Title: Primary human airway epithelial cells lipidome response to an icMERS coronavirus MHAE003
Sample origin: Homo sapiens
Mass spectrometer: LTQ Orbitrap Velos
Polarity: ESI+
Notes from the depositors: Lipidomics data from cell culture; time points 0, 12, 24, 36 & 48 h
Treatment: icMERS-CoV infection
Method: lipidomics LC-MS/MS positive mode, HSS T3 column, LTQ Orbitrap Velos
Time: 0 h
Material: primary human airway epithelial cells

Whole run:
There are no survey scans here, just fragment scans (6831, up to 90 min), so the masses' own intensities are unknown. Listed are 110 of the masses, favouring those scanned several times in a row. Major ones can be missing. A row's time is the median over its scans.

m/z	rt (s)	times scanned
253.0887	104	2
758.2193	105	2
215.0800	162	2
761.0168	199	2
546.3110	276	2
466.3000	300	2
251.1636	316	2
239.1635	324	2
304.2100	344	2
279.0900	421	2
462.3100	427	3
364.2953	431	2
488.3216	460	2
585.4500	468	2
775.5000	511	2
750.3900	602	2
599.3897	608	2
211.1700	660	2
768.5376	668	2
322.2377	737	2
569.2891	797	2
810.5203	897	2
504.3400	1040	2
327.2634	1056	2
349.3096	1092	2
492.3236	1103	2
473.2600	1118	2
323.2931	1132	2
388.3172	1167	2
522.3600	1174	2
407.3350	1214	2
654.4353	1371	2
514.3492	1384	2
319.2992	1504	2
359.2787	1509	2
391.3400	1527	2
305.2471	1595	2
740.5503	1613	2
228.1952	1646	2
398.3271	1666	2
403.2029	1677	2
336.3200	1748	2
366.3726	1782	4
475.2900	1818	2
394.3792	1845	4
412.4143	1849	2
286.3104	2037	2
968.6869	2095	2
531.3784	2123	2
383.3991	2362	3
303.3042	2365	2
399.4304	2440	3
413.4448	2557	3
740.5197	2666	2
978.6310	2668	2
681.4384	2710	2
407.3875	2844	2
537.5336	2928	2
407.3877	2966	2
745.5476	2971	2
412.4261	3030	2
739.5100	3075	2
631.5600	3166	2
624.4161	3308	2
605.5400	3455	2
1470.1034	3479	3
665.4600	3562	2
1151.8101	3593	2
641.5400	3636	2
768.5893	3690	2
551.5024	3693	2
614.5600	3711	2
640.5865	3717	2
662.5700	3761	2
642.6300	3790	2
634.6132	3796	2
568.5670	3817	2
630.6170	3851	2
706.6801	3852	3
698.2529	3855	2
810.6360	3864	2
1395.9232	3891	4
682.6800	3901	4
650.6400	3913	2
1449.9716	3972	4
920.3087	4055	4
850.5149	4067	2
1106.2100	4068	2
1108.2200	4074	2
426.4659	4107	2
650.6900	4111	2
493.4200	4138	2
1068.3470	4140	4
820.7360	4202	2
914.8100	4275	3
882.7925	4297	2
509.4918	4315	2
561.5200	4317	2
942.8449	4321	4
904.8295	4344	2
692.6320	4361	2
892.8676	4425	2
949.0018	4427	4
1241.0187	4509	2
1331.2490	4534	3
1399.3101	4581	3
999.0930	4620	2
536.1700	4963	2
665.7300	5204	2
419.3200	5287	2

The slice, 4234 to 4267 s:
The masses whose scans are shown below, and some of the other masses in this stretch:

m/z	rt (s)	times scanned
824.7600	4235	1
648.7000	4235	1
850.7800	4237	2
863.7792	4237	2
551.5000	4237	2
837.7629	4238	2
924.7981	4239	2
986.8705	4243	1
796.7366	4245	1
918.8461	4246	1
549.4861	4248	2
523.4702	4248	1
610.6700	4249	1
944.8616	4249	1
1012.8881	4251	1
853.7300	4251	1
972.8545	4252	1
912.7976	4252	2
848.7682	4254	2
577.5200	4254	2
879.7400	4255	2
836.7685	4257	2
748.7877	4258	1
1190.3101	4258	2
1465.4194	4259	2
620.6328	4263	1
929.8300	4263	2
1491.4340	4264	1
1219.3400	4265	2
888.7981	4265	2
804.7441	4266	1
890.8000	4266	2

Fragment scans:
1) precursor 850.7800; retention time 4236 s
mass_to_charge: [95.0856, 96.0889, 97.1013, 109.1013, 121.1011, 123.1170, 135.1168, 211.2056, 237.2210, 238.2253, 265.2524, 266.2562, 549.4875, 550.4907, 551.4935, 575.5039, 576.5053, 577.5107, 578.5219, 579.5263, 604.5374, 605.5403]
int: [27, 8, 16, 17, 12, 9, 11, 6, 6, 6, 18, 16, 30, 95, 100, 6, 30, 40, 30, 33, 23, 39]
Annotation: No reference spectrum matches. No confident formula. Fragments with one fitting formula: 135.1168 C10H15+, 123.1170 C9H15+, 121.1011 C9H13+, 109.1013 C8H13+, 97.1013 C7H13+, 95.0856 C7H11+.

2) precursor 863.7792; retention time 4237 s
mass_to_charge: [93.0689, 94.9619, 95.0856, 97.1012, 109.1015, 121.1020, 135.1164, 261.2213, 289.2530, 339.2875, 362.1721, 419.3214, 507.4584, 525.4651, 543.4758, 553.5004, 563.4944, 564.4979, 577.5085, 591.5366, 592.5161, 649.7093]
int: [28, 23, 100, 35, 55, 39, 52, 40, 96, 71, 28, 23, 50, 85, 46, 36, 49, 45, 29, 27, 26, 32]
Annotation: Tentative composition C53H103N2O6+. This ion alone may not settle the call.
Fragment ions: 93.0689 = C7H9+; 95.0856 = C7H11+; 97.1012 = C7H13+; 109.1015 = C8H13+; 121.1020 = C9H13+; 135.1164 = C10H15+; 261.2213 = C18H29O+; 289.2530 = C20H33O+; 564.4979 = C35H66NO4+; 577.5085 = C36H67NO4+•; 591.5366 = C38H71O4+; 592.5161 = C36H68N2O4+•

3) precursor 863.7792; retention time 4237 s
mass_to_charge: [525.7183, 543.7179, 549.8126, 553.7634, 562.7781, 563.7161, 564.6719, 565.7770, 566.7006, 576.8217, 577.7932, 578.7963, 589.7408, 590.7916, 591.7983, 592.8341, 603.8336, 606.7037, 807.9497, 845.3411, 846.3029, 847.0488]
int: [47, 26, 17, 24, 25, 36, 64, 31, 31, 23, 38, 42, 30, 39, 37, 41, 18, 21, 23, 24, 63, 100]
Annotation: Tentative composition C53H103N2O6+. This ion alone may not settle the call.

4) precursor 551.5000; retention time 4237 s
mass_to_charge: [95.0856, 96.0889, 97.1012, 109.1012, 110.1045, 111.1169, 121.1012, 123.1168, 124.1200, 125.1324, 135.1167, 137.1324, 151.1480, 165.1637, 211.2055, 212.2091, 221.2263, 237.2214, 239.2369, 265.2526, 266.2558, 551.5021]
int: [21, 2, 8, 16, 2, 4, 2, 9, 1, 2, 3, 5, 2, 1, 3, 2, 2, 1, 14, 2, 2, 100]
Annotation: Tentative composition C35H67O4+. A better scan would help confirm this.
Fragment ions: 95.0856 = C7H11+; 97.1012 = C7H13+; 109.1012 = C8H13+; 111.1169 = C8H15+; 121.1012 = C9H13+; 123.1168 = C9H15+; 125.1324 = C9H17+; 135.1167 = C10H15+; 137.1324 = C10H17+; 151.1480 = C11H19+; 165.1637 = C12H21+; 211.2055 = C14H27O+; 221.2263 = C16H29+; 237.2214 = C16H29O+; 239.2369 = C16H31O+; 265.2526 = C18H33O+; 551.5021 = C35H67O4+ precursor

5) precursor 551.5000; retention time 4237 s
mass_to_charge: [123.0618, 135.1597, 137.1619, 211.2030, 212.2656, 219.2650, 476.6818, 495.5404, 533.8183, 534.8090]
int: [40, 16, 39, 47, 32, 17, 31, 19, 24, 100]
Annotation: Tentative composition C35H67O4+. A better scan would help confirm this.

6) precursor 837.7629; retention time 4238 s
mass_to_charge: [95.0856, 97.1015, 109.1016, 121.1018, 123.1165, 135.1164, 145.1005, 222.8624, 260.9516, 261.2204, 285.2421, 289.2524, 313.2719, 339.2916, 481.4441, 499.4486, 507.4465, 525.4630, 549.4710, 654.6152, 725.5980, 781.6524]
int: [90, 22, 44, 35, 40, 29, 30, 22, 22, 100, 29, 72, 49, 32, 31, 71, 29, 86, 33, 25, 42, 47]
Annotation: Tentative composition C51H101N2O6+. This ion alone may not settle the call.
Fragment ions: 95.0856 = C7H11+; 97.1015 = C7H13+; 109.1016 = C8H13+; 121.1018 = C9H13+; 123.1165 = C9H15+; 135.1164 = C10H15+; 145.1005 = C11H13+; 261.2204 = C18H29O+; 285.2421 = C17H33O3+; 289.2524 = C20H33O+; 339.2916 = C24H37N+•; 499.4486 = C29H59N2O4+; 525.4630 = C31H61N2O4+

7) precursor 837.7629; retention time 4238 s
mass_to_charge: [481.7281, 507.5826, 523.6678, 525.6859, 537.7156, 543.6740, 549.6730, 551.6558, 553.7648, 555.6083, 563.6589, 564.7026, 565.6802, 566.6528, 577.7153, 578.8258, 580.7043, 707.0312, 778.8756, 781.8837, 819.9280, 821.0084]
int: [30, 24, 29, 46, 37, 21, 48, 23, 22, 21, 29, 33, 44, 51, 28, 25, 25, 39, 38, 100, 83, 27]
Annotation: Tentative composition C51H101N2O6+. This ion alone may not settle the call.

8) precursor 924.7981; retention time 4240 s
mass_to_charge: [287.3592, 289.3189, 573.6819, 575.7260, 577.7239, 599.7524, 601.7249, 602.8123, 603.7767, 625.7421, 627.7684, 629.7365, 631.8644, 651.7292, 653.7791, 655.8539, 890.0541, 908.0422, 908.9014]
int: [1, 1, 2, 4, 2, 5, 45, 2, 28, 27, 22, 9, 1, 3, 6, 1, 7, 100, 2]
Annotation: Tentative composition C59H106NO6+.

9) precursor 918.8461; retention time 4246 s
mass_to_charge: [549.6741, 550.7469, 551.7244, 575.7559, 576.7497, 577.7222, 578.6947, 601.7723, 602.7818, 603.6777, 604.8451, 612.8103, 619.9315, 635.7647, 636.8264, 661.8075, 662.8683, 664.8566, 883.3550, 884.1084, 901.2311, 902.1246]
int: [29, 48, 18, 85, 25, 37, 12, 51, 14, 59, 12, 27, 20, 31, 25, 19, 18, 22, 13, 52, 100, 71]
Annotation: Tentative composition C58H112NO6+.

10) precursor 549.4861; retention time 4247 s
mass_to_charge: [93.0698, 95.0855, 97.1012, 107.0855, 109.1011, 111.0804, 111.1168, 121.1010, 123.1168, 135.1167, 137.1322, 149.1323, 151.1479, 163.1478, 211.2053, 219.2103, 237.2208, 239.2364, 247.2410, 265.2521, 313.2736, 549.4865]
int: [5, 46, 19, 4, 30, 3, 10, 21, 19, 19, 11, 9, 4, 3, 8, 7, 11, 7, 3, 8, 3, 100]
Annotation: Ion formula C35H65O4+; adduct and structure open.
Fragment ions: 93.0698 = C7H9+; 95.0855 = C7H11+; 97.1012 = C7H13+; 107.0855 = C8H11+; 109.1011 = C8H13+; 111.0804 = C7H11O+; 111.1168 = C8H15+; 121.1010 = C9H13+; 123.1168 = C9H15+; 135.1167 = C10H15+; 137.1322 = C10H17+; 149.1323 = C11H17+; 151.1479 = C11H19+; 163.1478 = C12H19+; 211.2053 = C14H27O+; 219.2103 = C16H27+; 237.2208 = C16H29O+; 239.2364 = C16H31O+; 247.2410 = C18H31+; 265.2521 = C18H33O+; 313.2736 = C19H37O3+; 549.4865 = C35H65O4+ precursor

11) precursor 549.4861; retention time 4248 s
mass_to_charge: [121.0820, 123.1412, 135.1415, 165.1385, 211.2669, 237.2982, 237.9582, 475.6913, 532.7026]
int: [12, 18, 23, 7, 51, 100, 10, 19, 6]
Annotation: Ion formula C35H65O4+; adduct and structure open. A better scan would help confirm this.

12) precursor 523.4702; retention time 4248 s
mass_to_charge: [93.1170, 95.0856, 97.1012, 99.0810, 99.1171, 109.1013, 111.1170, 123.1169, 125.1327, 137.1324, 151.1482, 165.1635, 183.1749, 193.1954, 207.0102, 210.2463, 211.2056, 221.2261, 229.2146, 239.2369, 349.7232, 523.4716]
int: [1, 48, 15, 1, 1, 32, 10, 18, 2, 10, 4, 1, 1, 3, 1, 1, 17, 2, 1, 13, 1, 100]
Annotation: Ion formula C33H63O4+; adduct and structure open.
Fragment ions: 95.0856 = C7H11+; 97.1012 = C7H13+; 109.1013 = C8H13+; 111.1170 = C8H15+; 123.1169 = C9H15+; 125.1327 = C9H17+; 137.1324 = C10H17+; 151.1482 = C11H19+; 193.1954 = C14H25+; 211.2056 = C14H27O+; 239.2369 = C16H31O+; 523.4716 = C33H63O4+ precursor

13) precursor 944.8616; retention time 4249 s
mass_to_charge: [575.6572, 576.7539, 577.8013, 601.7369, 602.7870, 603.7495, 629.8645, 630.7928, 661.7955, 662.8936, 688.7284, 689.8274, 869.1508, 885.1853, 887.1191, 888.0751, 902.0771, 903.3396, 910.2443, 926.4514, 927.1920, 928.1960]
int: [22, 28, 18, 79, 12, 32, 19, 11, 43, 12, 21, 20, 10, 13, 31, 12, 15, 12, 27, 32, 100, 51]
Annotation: Tentative composition C60H114NO6+.

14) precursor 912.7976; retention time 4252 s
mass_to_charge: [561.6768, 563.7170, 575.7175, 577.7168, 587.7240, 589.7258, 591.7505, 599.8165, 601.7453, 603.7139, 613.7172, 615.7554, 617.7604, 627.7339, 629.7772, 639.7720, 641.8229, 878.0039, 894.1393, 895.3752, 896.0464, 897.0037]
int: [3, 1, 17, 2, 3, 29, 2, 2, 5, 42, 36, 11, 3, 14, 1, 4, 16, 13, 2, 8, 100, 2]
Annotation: Tentative composition C58H106NO6+.

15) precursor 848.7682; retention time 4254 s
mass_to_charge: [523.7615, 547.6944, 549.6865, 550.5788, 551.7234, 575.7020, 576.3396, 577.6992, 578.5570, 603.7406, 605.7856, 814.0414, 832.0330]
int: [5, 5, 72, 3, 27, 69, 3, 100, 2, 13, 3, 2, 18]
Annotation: Ion formula C53H102NO6+; adduct and structure open. A better scan would help confirm this.

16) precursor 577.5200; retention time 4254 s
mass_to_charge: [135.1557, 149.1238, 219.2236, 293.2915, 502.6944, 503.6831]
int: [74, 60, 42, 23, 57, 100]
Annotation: Ion formula C37H69O4+; adduct and structure open. A better scan would help confirm this.

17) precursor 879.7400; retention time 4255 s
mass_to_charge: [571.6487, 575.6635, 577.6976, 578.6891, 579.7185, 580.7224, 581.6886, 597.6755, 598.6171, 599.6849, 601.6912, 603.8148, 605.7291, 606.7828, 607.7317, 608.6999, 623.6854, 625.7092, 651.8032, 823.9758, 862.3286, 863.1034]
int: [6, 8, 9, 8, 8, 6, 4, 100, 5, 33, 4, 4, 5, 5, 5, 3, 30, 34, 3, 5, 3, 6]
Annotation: Ion formula C55H100NaO6+; adduct and structure open. A better scan would help confirm this.

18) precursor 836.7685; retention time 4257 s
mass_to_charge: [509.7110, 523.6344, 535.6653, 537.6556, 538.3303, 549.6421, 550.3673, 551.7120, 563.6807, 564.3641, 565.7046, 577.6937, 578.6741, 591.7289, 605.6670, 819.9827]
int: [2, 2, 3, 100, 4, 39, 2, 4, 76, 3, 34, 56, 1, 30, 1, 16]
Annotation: Ion formula C52H102NO6+; adduct and structure open. A better scan would help confirm this.

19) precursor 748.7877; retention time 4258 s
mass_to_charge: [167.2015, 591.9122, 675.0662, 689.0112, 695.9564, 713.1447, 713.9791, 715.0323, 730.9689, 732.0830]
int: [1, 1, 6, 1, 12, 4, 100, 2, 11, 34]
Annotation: Tentative composition C50H102NO2+. A better scan would help confirm this. Much of the strong signal is not assigned to this ion.

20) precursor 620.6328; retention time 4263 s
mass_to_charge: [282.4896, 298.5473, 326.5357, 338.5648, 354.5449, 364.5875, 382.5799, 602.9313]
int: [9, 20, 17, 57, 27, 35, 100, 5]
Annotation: Tentative composition C41H82NO2+. A better scan would help confirm this.

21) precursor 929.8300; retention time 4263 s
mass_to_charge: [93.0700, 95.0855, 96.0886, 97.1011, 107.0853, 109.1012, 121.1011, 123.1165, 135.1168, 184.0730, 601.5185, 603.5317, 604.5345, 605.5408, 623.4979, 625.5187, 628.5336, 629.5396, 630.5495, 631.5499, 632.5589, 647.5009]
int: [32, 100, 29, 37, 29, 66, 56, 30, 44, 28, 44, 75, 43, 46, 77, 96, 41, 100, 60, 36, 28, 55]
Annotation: Tentative composition C58H109N2O6+. This ion alone may not settle the call.
Fragment ions: 93.0700 = C7H9+; 95.0855 = C7H11+; 97.1011 = C7H13+; 107.0853 = C8H11+; 109.1012 = C8H13+; 121.1011 = C9H13+; 123.1165 = C9H15+; 135.1168 = C10H15+; 601.5185 = C39H69O4+; 623.4979 = C36H67N2O6+; 629.5396 = C40H71NO4+•; 632.5589 = C40H74NO4+; 647.5009 = C38H67N2O6+

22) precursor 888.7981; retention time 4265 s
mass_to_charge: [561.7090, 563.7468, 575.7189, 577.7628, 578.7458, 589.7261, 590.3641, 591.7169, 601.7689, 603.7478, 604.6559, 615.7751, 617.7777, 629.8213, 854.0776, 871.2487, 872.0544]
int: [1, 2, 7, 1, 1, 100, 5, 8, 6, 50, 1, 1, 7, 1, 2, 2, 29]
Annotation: Ion formula C56H106NO6+; adduct and structure open. A better scan would help confirm this.

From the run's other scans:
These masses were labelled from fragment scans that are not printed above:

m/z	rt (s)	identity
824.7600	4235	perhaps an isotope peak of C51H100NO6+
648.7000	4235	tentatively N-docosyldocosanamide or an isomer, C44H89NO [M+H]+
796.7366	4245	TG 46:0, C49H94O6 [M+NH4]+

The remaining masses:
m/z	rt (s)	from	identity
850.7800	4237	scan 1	unassigned
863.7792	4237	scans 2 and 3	tentatively C53H103N2O6+
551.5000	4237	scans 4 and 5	tentatively C35H67O4+
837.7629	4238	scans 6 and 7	tentatively C51H101N2O6+
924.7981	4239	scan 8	tentatively C59H106NO6+
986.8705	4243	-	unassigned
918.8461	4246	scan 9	tentatively C58H112NO6+
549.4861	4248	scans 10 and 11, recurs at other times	C35H65O4+ (perhaps background, or a peak's tail)
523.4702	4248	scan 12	C33H63O4+
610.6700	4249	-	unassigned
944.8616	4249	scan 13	tentatively C60H114NO6+
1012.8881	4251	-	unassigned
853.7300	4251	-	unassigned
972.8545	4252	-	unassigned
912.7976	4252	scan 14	tentatively C58H106NO6+
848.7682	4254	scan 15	probably C53H102NO6+
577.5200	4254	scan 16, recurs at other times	probably C37H69O4+ (perhaps background, or a peak's tail)
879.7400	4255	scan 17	probably C55H100NaO6+
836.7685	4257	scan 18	probably C52H102NO6+
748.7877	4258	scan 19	tentatively C50H102NO2+ (the spectrum may be mixed)
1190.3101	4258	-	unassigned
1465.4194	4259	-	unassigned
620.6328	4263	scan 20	tentatively C41H82NO2+
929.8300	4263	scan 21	tentatively C58H109N2O6+
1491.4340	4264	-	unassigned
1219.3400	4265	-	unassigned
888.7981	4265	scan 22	probably C56H106NO6+
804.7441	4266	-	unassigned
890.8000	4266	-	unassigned